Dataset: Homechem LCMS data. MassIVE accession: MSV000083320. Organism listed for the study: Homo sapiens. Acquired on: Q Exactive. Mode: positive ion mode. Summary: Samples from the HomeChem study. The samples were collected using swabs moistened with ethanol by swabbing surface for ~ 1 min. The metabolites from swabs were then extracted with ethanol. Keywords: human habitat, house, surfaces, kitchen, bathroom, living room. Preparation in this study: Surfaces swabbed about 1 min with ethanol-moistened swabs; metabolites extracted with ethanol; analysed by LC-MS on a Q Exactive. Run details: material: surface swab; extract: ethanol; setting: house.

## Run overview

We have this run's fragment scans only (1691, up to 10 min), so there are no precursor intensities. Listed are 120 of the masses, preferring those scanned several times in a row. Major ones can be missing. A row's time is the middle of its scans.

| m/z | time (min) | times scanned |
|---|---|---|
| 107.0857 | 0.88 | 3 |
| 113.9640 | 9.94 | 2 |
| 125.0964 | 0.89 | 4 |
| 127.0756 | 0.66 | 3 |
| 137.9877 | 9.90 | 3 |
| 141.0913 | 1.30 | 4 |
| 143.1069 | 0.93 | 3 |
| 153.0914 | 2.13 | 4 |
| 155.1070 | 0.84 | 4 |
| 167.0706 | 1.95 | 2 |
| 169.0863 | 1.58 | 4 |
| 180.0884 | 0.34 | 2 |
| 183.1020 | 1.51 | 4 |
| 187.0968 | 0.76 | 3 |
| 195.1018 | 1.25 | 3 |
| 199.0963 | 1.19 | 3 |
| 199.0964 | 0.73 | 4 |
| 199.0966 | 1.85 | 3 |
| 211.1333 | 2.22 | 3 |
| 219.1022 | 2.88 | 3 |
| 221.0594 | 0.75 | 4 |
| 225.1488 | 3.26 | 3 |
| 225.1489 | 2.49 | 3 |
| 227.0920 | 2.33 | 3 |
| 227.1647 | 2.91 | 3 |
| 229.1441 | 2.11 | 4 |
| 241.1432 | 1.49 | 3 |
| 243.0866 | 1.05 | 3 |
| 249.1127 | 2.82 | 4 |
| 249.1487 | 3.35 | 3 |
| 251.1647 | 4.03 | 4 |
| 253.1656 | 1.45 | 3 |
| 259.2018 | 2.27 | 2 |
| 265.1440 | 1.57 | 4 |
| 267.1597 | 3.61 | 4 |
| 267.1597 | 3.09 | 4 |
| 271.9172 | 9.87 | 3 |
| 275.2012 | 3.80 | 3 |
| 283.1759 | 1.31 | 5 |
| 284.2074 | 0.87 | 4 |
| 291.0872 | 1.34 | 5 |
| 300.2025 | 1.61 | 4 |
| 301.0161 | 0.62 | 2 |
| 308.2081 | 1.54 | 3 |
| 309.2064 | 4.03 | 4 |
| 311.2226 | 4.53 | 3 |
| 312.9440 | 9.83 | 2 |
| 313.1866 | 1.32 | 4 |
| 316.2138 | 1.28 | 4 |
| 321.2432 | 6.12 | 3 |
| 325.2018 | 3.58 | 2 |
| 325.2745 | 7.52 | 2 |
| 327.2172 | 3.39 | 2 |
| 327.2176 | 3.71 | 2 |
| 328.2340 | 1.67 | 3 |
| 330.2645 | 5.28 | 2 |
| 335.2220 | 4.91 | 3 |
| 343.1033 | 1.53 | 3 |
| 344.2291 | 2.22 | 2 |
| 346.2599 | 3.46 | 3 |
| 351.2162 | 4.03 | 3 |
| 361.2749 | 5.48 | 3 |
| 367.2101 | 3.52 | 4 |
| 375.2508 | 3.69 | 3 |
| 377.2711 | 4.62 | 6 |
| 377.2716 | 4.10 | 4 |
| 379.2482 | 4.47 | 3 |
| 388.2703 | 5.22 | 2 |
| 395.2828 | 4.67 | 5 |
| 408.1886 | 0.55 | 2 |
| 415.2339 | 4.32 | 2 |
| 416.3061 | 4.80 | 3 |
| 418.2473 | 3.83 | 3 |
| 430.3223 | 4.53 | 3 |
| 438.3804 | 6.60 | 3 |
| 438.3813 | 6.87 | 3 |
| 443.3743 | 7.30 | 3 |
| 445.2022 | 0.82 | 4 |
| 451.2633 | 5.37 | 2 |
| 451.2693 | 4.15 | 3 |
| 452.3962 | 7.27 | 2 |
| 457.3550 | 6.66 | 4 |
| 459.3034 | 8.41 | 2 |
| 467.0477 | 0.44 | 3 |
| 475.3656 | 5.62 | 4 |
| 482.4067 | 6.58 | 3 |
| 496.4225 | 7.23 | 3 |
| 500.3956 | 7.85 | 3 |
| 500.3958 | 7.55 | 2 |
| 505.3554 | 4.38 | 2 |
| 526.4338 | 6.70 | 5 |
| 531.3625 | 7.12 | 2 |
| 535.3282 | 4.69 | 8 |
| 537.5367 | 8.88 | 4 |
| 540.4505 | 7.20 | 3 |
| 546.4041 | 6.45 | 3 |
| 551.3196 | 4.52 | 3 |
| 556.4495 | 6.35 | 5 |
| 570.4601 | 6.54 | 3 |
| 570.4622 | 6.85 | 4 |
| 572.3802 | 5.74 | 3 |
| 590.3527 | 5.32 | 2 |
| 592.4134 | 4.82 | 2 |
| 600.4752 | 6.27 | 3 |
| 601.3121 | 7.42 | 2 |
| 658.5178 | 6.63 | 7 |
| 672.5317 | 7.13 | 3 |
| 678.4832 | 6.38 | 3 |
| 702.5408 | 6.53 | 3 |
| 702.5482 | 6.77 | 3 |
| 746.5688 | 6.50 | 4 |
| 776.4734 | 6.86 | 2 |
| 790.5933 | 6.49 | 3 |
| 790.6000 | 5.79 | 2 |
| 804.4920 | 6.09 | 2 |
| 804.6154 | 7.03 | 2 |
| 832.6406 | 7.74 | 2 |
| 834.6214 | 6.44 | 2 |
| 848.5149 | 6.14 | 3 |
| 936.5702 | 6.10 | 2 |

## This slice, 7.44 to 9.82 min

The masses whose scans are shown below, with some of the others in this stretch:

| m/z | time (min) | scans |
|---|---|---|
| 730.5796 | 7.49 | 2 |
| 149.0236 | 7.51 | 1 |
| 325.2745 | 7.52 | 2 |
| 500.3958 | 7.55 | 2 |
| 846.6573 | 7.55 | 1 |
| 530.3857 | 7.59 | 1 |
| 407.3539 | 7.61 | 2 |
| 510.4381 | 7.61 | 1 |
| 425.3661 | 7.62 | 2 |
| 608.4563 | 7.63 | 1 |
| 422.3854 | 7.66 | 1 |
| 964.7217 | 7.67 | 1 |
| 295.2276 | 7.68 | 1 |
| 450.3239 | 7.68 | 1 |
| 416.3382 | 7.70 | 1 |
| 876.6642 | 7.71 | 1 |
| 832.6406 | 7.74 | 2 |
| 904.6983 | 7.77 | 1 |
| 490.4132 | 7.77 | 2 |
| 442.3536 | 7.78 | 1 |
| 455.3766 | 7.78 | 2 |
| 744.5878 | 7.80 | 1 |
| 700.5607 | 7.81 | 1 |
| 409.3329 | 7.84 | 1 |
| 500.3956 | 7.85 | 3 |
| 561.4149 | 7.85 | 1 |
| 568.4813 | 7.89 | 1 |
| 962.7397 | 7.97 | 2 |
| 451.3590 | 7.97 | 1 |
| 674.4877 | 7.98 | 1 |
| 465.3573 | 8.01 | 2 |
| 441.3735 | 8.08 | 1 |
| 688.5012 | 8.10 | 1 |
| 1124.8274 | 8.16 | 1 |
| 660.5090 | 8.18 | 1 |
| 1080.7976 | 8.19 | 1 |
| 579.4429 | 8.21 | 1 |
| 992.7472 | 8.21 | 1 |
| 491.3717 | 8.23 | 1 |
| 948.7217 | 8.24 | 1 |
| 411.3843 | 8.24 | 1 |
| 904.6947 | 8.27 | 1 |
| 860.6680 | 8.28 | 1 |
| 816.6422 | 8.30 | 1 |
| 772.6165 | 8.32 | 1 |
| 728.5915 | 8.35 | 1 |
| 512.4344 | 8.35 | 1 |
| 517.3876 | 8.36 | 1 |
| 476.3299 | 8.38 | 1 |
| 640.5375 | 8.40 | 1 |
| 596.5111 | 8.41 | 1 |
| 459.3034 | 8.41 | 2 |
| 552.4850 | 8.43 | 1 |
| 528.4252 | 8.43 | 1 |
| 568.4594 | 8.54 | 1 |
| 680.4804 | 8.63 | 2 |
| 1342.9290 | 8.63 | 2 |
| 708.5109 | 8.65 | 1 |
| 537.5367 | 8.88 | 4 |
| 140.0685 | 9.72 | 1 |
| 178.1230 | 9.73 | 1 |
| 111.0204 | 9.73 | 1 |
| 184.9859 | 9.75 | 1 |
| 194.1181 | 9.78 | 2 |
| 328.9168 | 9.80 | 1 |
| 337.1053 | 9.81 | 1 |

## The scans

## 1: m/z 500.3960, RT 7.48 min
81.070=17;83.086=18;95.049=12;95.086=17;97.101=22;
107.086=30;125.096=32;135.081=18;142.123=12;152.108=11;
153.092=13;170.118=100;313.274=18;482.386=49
Ion C28H54NO6+, likely [M+H]+ of C28H53NO6; structure open. (p = 0.95).
Assigned peaks:
81.070 = C6H9+
83.086 = C6H11+
95.049 = C6H7O+
95.086 = C7H11+
97.101 = C7H13+
107.086 = C8H11+
135.081 = C9H11O+
142.123 = C8H16NO+
152.108 = C9H14NO+
153.092 = C9H13O2+
170.118 = C9H16NO2+
313.274 = C19H37O3+
482.386 = C28H52NO5+ (loss of H2O)

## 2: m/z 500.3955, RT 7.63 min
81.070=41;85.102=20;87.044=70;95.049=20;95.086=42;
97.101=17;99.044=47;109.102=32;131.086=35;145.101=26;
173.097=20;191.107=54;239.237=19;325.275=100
Ion formula probably C28H54NO6+. (p = 0.89).
Assigned peaks:
81.070 = C6H9+
85.102 = C6H13+
87.044 = C4H7O2+
95.049 = C6H7O+
95.086 = C7H11+
97.101 = C7H13+
99.044 = C5H7O2+
109.102 = C8H13+
131.086 = C10H11+
145.101 = C11H13+
173.097 = C12H13O+
191.107 = C12H15O2+
239.237 = C16H31O+
325.275 = C20H37O3+

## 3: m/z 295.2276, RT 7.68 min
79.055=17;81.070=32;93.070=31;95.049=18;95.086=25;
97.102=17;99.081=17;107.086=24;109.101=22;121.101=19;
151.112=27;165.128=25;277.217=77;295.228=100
The ion is C18H31O3+. (p = 1.00).
Assigned peaks:
79.055 = C6H7+
81.070 = C6H9+
93.070 = C7H9+
95.049 = C6H7O+
95.086 = C7H11+
97.102 = C7H13+
99.081 = C6H11O+
107.086 = C8H11+
109.101 = C8H13+
121.101 = C9H13+
151.112 = C10H15O+
165.128 = C11H17O+
277.217 = C18H29O2+ (loss of H2O)
295.228 = C18H31O3+ precursor

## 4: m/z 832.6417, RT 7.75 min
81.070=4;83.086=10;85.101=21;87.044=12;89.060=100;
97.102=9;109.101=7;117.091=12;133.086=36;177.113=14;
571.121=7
Ion C42H90NO14+, likely [M+NH4]+ of C42H86O14; structure open. (p = 0.94). Class: Organooxygen compounds.
Assigned peaks:
81.070 = C6H9+
83.086 = C6H11+
85.101 = C6H13+
87.044 = C4H7O2+
89.060 = C4H9O2+
97.102 = C7H13+
109.101 = C8H13+
117.091 = C6H13O2+
133.086 = C6H13O3+
177.113 = C8H17O4+

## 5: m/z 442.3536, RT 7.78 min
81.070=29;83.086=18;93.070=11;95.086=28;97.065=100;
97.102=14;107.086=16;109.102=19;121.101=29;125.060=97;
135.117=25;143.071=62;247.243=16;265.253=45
The ion is C25H48NO5+. (p = 1.00).
Assigned peaks:
81.070 = C6H9+
83.086 = C6H11+
93.070 = C7H9+
95.086 = C7H11+
97.065 = C6H9O+
97.102 = C7H13+
107.086 = C8H11+
109.102 = C8H13+
121.101 = C9H13+
125.060 = C7H9O2+
135.117 = C10H15+
143.071 = C7H11O3+
247.243 = C18H31+
265.253 = C18H33O+

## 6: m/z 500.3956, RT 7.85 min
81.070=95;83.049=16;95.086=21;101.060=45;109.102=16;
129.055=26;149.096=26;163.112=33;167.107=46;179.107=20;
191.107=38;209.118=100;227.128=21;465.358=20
The ion is C28H54NO6+. (p = 1.00).
Assigned peaks:
81.070 = C6H9+
83.049 = C5H7O+
95.086 = C7H11+
101.060 = C5H9O2+
109.102 = C8H13+
129.055 = C6H9O3+
149.096 = C10H13O+
163.112 = C11H15O+
167.107 = C10H15O2+
179.107 = C11H15O2+
191.107 = C12H15O2+
209.118 = C12H17O3+
227.128 = C12H19O4+
465.358 = C28H49O5+ (loss of H2O + NH3)

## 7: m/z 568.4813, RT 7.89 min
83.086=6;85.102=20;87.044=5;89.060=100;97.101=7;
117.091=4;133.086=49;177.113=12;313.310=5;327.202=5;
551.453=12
[M+NH4]+ of C30H62O8; a weak lead is CCCCCCCCCCCCCCCCOCCOCCOCCOCCOCCOCCOCCO or something close to it. (p = 0.70). Class: Organooxygen compounds.
Assigned peaks:
83.086 = C6H11+
85.102 = C6H13+
87.044 = C4H7O2+
97.101 = C7H13+
117.091 = C6H13O2+
327.202 = C14H31O8+
551.453 = C30H63O8+ (loss of NH3)

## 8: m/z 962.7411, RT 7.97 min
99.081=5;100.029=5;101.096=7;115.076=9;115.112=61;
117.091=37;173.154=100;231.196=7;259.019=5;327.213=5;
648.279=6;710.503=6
Ion formula probably C49H104NO16+. (p = 0.50).
Assigned peaks:
99.081 = C6H11O+
101.096 = C6H13O+
115.076 = C6H11O2+
115.112 = C7H15O+
117.091 = C6H13O2+
173.154 = C10H21O2+
231.196 = C13H27O3+
Chance of each structure for C49H100O16 [M+NH4]+:
CCCCOCC(C)OCC(C)OCC(C)OCC(C)OCC(C)OCC(C)OCC(C)OCC(C)OCC(C)OCC(C)OCC(C)OCC(C)OCC(C)OCC(C)OCC(C)O (in silico), p=13%
other, p=87%

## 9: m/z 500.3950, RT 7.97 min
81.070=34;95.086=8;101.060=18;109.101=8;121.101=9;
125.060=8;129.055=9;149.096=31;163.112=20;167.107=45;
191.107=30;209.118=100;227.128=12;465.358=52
The ion is C28H54NO6+. (p = 1.00).
Assigned peaks:
81.070 = C6H9+
95.086 = C7H11+
101.060 = C5H9O2+
109.101 = C8H13+
121.101 = C9H13+
125.060 = C7H9O2+
129.055 = C6H9O3+
149.096 = C10H13O+
163.112 = C11H15O+
167.107 = C10H15O2+
191.107 = C12H15O2+
209.118 = C12H17O3+
227.128 = C12H19O4+
465.358 = C28H49O5+ (loss of H2O + NH3)

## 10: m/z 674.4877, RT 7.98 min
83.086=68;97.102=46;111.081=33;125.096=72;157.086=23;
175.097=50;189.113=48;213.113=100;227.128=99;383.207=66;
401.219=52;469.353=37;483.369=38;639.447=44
Ion formula probably C36H68NO10+.
Assigned peaks:
83.086 = C6H11+
97.102 = C7H13+
111.081 = C7H11O+
157.086 = C8H13O3+
175.097 = C8H15O4+
189.113 = C9H17O4+
213.113 = C11H17O4+
227.128 = C12H19O4+
401.219 = C20H33O8+
469.353 = C27H49O6+
483.369 = C28H51O6+
639.447 = C36H63O9+ (loss of H2O + NH3)

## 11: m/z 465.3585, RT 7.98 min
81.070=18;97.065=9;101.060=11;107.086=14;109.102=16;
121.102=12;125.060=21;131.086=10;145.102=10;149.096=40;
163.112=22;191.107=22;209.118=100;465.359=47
The ion is C28H49O5+. A better scan would help confirm this. (p = 0.91).
Assigned peaks:
81.070 = C6H9+
97.065 = C6H9O+
101.060 = C5H9O2+
107.086 = C8H11+
109.102 = C8H13+
121.102 = C9H13+
125.060 = C7H9O2+
131.086 = C10H11+
145.102 = C11H13+
149.096 = C10H13O+
163.112 = C11H15O+
191.107 = C12H15O2+
209.118 = C12H17O3+
465.359 = C28H49O5+ precursor

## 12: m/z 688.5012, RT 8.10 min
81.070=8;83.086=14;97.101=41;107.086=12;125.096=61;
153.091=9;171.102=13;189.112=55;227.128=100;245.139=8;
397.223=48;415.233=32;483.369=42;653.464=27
Ion formula probably C37H70NO10+.
Assigned peaks:
81.070 = C6H9+
83.086 = C6H11+
97.101 = C7H13+
107.086 = C8H11+
153.091 = C9H13O2+
171.102 = C9H15O3+
189.112 = C9H17O4+
227.128 = C12H19O4+
245.139 = C12H21O5+
415.233 = C21H35O8+
483.369 = C28H51O6+
653.464 = C37H65O9+ (loss of H2O + NH3)

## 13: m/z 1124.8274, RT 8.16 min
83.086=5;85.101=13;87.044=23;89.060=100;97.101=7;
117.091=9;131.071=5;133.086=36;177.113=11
[M+NH4]+ of C56H114O20; a weak lead is CCCCCCCCCCCCCCCCCCOCCOCCOCCOCCOCCOCCOCCOCCOCCOCCOCCOCCOCCOCCOCCOCCOCCOCCOCCO or something close to it. (p = 0.51).
Assigned peaks:
83.086 = C6H11+
85.101 = C6H13+
87.044 = C4H7O2+
89.060 = C4H9O2+
97.101 = C7H13+
117.091 = C6H13O2+
131.071 = C6H11O3+
133.086 = C6H13O3+
177.113 = C8H17O4+
Chance of each structure for C56H114O20 [M+NH4]+:
CCCCCCCCCCCCCCCCCCOCCOCCOCCOCCOCCOCCOCCOCCOCCOCCOCCOCCOCCOCCOCCOCCOCCOCCOCCO, p=41%
other, p=59%

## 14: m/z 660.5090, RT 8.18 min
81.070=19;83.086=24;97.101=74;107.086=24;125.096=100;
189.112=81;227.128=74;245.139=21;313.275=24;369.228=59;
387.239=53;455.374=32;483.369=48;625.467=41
Ion formula probably C36H70NO9+.
Assigned peaks:
81.070 = C6H9+
83.086 = C6H11+
97.101 = C7H13+
107.086 = C8H11+
189.112 = C9H17O4+
227.128 = C12H19O4+
245.139 = C12H21O5+
313.275 = C19H37O3+
387.239 = C20H35O7+
455.374 = C27H51O5+
483.369 = C28H51O6+
625.467 = C36H65O8+ (loss of H2O + NH3)

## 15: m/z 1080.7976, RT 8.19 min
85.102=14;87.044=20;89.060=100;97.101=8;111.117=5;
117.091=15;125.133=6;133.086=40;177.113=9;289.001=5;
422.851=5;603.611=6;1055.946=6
[M+NH4]+ of C54H110O19; a weak lead is CCCCCCCCCCCCCCCCCCOCCOCCOCCOCCOCCOCCOCCOCCOCCOCCOCCOCCOCCOCCOCCOCCOCCOCCO or something close to it. (p = 0.52). Class: Organooxygen compounds.
Assigned peaks:
85.102 = C6H13+
87.044 = C4H7O2+
89.060 = C4H9O2+
97.101 = C7H13+
111.117 = C8H15+
117.091 = C6H13O2+
125.133 = C9H17+
133.086 = C6H13O3+
177.113 = C8H17O4+
Chance of each structure for C54H110O19 [M+NH4]+:
CCCCCCCCCCCCCCCCCCOCCOCCOCCOCCOCCOCCOCCOCCOCCOCCOCCOCCOCCOCCOCCOCCOCCOCCO, p=45%
other, p=55%

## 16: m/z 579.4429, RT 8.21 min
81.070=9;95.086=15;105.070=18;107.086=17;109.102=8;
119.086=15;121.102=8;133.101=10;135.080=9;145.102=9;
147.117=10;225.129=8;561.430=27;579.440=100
Ion formula probably C38H59O4+. A better scan would help confirm this. (p = 0.80).
Assigned peaks:
81.070 = C6H9+
95.086 = C7H11+
105.070 = C8H9+
107.086 = C8H11+
109.102 = C8H13+
119.086 = C9H11+
121.102 = C9H13+
133.101 = C10H13+
135.080 = C9H11O+
145.102 = C11H13+
147.117 = C11H15+
225.129 = C16H17O+
561.430 = C38H57O3+ (loss of H2O)
579.440 = C38H59O4+ precursor

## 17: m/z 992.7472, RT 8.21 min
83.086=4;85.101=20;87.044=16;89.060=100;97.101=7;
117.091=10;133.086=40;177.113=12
[M+NH4]+ of C50H102O17; a weak lead is CCCCCCCCCCCCCCCCCCOCCOCCOCCOCCOCCOCCOCCOCCOCCOCCOCCOCCOCCOCCOCCOCCO or something close to it. (p = 0.53).
Assigned peaks:
83.086 = C6H11+
85.101 = C6H13+
87.044 = C4H7O2+
89.060 = C4H9O2+
97.101 = C7H13+
117.091 = C6H13O2+
133.086 = C6H13O3+
177.113 = C8H17O4+

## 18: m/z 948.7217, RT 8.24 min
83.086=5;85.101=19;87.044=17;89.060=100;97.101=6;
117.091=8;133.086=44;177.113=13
Ion C48H102NO16+, likely [M+NH4]+ of C48H98O16; structure open. (p = 0.89).
Assigned peaks:
83.086 = C6H11+
85.101 = C6H13+
87.044 = C4H7O2+
89.060 = C4H9O2+
97.101 = C7H13+
117.091 = C6H13O2+
133.086 = C6H13O3+
177.113 = C8H17O4+
Chance of each structure for C48H98O16 [M+NH4]+:
CCCCCCCCCCCCCCCCCCOCCOCCOCCOCCOCCOCCOCCOCCOCCOCCOCCOCCOCCOCCOCCO, p=48%
other, p=52%

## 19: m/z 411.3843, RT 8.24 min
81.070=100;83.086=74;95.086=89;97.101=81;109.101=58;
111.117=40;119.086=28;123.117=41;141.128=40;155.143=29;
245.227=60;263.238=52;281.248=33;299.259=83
Ion C26H51O3+, likely [M+H]+ of C26H50O3; structure open. A better scan would help confirm this. (p = 0.73).
Assigned peaks:
81.070 = C6H9+
83.086 = C6H11+
95.086 = C7H11+
97.101 = C7H13+
109.101 = C8H13+
111.117 = C8H15+
119.086 = C9H11+
123.117 = C9H15+
141.128 = C9H17O+
155.143 = C10H19O+
281.248 = C18H33O2+
299.259 = C18H35O3+

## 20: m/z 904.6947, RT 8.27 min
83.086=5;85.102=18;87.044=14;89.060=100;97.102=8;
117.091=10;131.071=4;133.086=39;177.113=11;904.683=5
Ion C46H98NO15+, likely [M+NH4]+ of C46H94O15; structure open. (p = 0.88).
Assigned peaks:
83.086 = C6H11+
85.102 = C6H13+
87.044 = C4H7O2+
89.060 = C4H9O2+
97.102 = C7H13+
117.091 = C6H13O2+
131.071 = C6H11O3+
133.086 = C6H13O3+
177.113 = C8H17O4+
Chance of each structure for C46H94O15 [M+NH4]+:
CCCCCCCCCCCCCCCCCCOCCOCCOCCOCCOCCOCCOCCOCCOCCOCCOCCOCCOCCOCCO, p=48%
other, p=52%

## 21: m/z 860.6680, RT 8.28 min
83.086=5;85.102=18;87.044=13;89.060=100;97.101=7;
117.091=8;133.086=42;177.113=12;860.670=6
[M+NH4]+ of C44H90O14; a weak lead is CCCCCCCCCCCCCCCCCCOCCOCCOCCOCCOCCOCCOCCOCCOCCOCCOCCOCCOCCO or something close to it. (p = 0.60). Class: Organooxygen compounds.
Assigned peaks:
83.086 = C6H11+
85.102 = C6H13+
87.044 = C4H7O2+
89.060 = C4H9O2+
97.101 = C7H13+
117.091 = C6H13O2+
133.086 = C6H13O3+
177.113 = C8H17O4+
860.670 = C44H94NO14+ precursor

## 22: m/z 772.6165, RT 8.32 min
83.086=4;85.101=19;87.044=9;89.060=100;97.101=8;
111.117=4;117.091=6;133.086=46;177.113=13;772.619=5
Likely CCCCCCCCCCCCCCCCCCOCCOCCOCCOCCOCCOCCOCCOCCOCCOCCOCCO or a close isomer (C40H82O12, [M+NH4]+). (p = 0.71).
Assigned peaks:
83.086 = C6H11+
85.101 = C6H13+
87.044 = C4H7O2+
89.060 = C4H9O2+
97.101 = C7H13+
111.117 = C8H15+
117.091 = C6H13O2+
133.086 = C6H13O3+
177.113 = C8H17O4+
772.619 = C40H86NO12+ precursor

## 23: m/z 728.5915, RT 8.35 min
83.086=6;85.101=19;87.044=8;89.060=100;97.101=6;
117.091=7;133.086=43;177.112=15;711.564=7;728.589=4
[M+NH4]+ of C38H78O11; a weak lead is CCCCCCCCCCCCCCCCCCOCCOCCOCCOCCOCCOCCOCCOCCOCCOCCO or something close to it. (p = 0.53). Class: Organooxygen compounds.
Assigned peaks:
83.086 = C6H11+
85.101 = C6H13+
87.044 = C4H7O2+
97.101 = C7H13+
117.091 = C6H13O2+
711.564 = C38H79O11+ (loss of NH3)
728.589 = C38H82NO11+ precursor

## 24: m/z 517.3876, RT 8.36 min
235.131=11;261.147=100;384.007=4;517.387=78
Ion formula probably C30H54NaO5+. (p = 0.74).
Assigned peaks:
235.131 = C12H20NaO3+
261.147 = C14H22NaO3+
517.387 = C30H54NaO5+ precursor

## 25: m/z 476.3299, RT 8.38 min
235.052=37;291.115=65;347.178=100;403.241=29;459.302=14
[M+NH4]+ of C28H43O3P; best candidate, uncertain: bis(2,4-ditert-butylphenyl) hydrogen phosphite, CC(C)(C)c1ccc(OP(O)Oc2ccc(C(C)(C)C)cc2C(C)(C)C)c(C(C)(C)C)c1. (p = 0.57).
Assigned peaks:
235.052 = C12H12O3P+
291.115 = C16H20O3P+
347.178 = C20H28O3P+
403.241 = C24H36O3P+ (loss of C4H11N)
459.302 = C28H44O3P+ (loss of NH3)
Chance of each structure for C28H43O3P [M+NH4]+:
bis(2,4-ditert-butylphenyl) hydrogen phosphite, CC(C)(C)c1ccc(OP(O)Oc2ccc(C(C)(C)C)cc2C(C)(C)C)c(C(C)(C)C)c1, p=57%
other, p=43%

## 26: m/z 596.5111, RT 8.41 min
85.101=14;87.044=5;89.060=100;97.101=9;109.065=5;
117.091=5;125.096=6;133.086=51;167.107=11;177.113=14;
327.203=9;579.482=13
Ion C32H70NO8+, likely [M+NH4]+ of C32H66O8; structure open. (p = 0.94).
Assigned peaks:
85.101 = C6H13+
87.044 = C4H7O2+
97.101 = C7H13+
109.065 = C7H9O+
117.091 = C6H13O2+
167.107 = C10H15O2+
327.203 = C14H31O8+
579.482 = C32H67O8+ (loss of NH3)
Chance of each structure for C32H66O8 [M+NH4]+:
CCCCCCCCCCCCCCCCCCOCCOCCOCCOCCOCCOCCOCCO, p=51%
other, p=49%

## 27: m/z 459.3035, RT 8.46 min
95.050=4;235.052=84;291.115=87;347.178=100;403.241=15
Elutes with scan 25, and the two masses fit one molecule, C28H43O3P, as [M+NH4]+ there and [M+H]+ here. So this ion is probably C28H44O3P+.
Assigned peaks:
235.052 = C12H12O3P+
291.115 = C16H20O3P+
347.178 = C20H28O3P+
403.241 = C24H36O3P+ (loss of C4H8)
Chance of each structure for C28H43O3P [M+H]+:
bis(2,4-ditert-butylphenyl) hydrogen phosphite, CC(C)(C)c1ccc(OP(O)Oc2ccc(C(C)(C)C)cc2C(C)(C)C)c(C(C)(C)C)c1, p=49%
bis(3,5-ditert-butylphenyl) hydrogen phosphite, CC(C)(C)c1cc(OP(O)Oc2cc(C(C)(C)C)cc(C(C)(C)C)c2)cc(C(C)(C)C)c1, p=3%
bis(3,4-ditert-butylphenyl) hydrogen phosphite, CC(C)(C)c1ccc(OP(O)Oc2ccc(C(C)(C)C)c(C(C)(C)C)c2)cc1C(C)(C)C, p=3%
other, p=45%

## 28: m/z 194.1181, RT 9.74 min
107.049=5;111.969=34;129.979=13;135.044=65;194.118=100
The ion is C11H16NO2+. (p = 1.00).
Assigned peaks:
107.049 = C7H7O+ (loss of C4H9NO)
135.044 = C8H7O2+ (loss of C3H9N)
194.118 = C11H16NO2+ precursor
Chance of each structure for C11H16NO2 [M]+:
(4-carboxyphenyl)methyl-trimethylazanium, C[N+](C)(C)Cc1ccc(C(=O)O)cc1, p=32%
other, p=68%

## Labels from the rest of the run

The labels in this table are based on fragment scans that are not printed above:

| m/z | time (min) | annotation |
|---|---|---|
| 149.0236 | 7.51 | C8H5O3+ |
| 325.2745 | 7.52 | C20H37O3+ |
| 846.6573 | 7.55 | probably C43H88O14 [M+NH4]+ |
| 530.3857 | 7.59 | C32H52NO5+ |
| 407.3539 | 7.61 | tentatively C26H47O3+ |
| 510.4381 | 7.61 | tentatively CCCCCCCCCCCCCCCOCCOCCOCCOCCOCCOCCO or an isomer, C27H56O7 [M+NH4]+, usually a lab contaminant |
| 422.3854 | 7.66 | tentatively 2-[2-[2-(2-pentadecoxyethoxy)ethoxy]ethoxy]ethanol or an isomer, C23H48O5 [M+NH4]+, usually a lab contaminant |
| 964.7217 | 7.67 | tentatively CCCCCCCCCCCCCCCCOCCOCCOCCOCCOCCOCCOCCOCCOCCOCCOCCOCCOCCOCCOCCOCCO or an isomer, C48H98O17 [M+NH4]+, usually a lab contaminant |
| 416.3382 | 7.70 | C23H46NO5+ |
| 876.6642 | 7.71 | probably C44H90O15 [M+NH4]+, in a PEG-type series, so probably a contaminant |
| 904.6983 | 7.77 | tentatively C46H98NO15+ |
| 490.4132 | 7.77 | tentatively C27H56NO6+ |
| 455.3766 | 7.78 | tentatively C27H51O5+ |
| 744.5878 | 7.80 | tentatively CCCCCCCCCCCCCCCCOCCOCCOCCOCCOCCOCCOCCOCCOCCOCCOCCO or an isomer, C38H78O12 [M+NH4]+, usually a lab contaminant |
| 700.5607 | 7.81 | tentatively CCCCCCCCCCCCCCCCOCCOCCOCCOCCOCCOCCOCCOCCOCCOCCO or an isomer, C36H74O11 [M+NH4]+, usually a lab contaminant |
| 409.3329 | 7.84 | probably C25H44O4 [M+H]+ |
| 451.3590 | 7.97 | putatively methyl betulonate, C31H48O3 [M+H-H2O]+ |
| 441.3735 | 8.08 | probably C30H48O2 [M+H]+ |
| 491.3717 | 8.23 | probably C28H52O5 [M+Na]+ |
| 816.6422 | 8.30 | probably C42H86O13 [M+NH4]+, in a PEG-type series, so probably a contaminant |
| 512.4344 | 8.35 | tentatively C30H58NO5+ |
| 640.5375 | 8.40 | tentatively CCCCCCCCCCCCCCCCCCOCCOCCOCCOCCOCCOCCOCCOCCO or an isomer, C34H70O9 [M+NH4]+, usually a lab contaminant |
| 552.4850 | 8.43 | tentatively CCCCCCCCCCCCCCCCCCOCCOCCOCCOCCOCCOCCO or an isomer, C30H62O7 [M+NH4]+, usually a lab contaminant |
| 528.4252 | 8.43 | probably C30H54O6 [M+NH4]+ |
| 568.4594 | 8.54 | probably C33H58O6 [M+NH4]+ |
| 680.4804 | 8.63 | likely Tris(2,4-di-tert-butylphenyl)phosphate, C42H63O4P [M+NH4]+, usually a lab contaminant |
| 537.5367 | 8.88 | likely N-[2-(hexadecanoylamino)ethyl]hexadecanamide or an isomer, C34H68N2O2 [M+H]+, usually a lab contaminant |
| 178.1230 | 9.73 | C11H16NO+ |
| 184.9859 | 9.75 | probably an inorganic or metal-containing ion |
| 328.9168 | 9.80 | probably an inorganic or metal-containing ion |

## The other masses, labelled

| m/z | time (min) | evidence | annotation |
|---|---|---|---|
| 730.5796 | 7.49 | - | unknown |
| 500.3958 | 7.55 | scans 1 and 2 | probably C28H53NO6 [M+H]+ |
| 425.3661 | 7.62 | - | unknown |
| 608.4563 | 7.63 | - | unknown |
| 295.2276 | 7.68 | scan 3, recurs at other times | C18H31O3+ (perhaps background, or a peak's tail) |
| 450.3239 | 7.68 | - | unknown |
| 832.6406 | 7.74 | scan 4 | probably C42H86O14 [M+NH4]+, in a PEG-type series, so probably a contaminant |
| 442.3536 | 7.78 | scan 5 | C25H48NO5+ |
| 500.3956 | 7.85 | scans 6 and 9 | C28H54NO6+ |
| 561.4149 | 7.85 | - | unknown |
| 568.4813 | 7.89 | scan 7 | tentatively CCCCCCCCCCCCCCCCOCCOCCOCCOCCOCCOCCOCCO or an isomer, C30H62O8 [M+NH4]+, usually a lab contaminant |
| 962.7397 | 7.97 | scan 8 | tentatively C49H104NO16+ |
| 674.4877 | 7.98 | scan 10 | tentatively C36H68NO10+ |
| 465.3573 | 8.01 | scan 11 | probably C28H49O5+ |
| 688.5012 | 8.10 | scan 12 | tentatively C37H70NO10+ |
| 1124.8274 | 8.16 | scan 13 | tentatively CCCCCCCCCCCCCCCCCCOCCOCCOCCOCCOCCOCCOCCOCCOCCOCCOCCOCCOCCOCCOCCOCCOCCOCCOCCO or an isomer, C56H114O20 [M+NH4]+, usually a lab contaminant |
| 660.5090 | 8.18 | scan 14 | tentatively C36H70NO9+ |
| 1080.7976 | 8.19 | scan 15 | tentatively CCCCCCCCCCCCCCCCCCOCCOCCOCCOCCOCCOCCOCCOCCOCCOCCOCCOCCOCCOCCOCCOCCOCCOCCO or an isomer, C54H110O19 [M+NH4]+, usually a lab contaminant |
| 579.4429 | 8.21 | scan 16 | tentatively C38H59O4+ |
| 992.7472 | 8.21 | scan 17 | tentatively CCCCCCCCCCCCCCCCCCOCCOCCOCCOCCOCCOCCOCCOCCOCCOCCOCCOCCOCCOCCOCCOCCO or an isomer, C50H102O17 [M+NH4]+, usually a lab contaminant |
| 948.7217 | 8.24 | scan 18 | probably C48H98O16 [M+NH4]+, in a PEG-type series, so probably a contaminant |
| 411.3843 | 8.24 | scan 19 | probably C26H50O3 [M+H]+ |
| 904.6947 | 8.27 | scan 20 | probably C46H94O15 [M+NH4]+, in a PEG-type series, so probably a contaminant |
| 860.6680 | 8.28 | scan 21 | tentatively CCCCCCCCCCCCCCCCCCOCCOCCOCCOCCOCCOCCOCCOCCOCCOCCOCCOCCOCCO or an isomer, C44H90O14 [M+NH4]+, usually a lab contaminant |
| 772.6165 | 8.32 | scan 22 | likely CCCCCCCCCCCCCCCCCCOCCOCCOCCOCCOCCOCCOCCOCCOCCOCCOCCO or an isomer, C40H82O12 [M+NH4]+, usually a lab contaminant |
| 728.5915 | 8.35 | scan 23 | tentatively CCCCCCCCCCCCCCCCCCOCCOCCOCCOCCOCCOCCOCCOCCOCCOCCO or an isomer, C38H78O11 [M+NH4]+, usually a lab contaminant |
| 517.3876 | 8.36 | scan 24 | tentatively C30H54NaO5+ |
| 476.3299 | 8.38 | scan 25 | tentatively bis(2,4-ditert-butylphenyl) hydrogen phosphite, C28H43O3P [M+NH4]+, usually a lab contaminant |
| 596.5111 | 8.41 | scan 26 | probably C32H66O8 [M+NH4]+, in a PEG-type series, so probably a contaminant |
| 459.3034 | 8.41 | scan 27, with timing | probably [M+H]+ of the molecule that gives 476.3299 (C28H43O3P), usually a lab contaminant |
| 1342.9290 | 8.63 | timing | probably [2M+NH4]+ of the molecule that gives 680.4804 (likely Tris(2,4-di-tert-butylphenyl)phosphate), usually a lab contaminant |
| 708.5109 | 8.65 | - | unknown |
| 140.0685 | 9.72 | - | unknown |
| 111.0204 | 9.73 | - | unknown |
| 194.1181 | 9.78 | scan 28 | C11H16NO2+ |
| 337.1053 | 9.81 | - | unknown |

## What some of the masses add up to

- At 8.38 min, 2 masses probably come from one molecule, tentatively bis(2,4-ditert-butylphenyl) hydrogen phosphite (C28H43O3P), usually a lab contaminant: 476.3299 [M+NH4]+ and 459.3034 [M+H]+.
- At 8.63 min, 2 masses probably come from one molecule, likely Tris(2,4-di-tert-butylphenyl)phosphate (C42H63O4P), usually a lab contaminant: 680.4804 [M+NH4]+ and 1342.9290 [2M+NH4]+.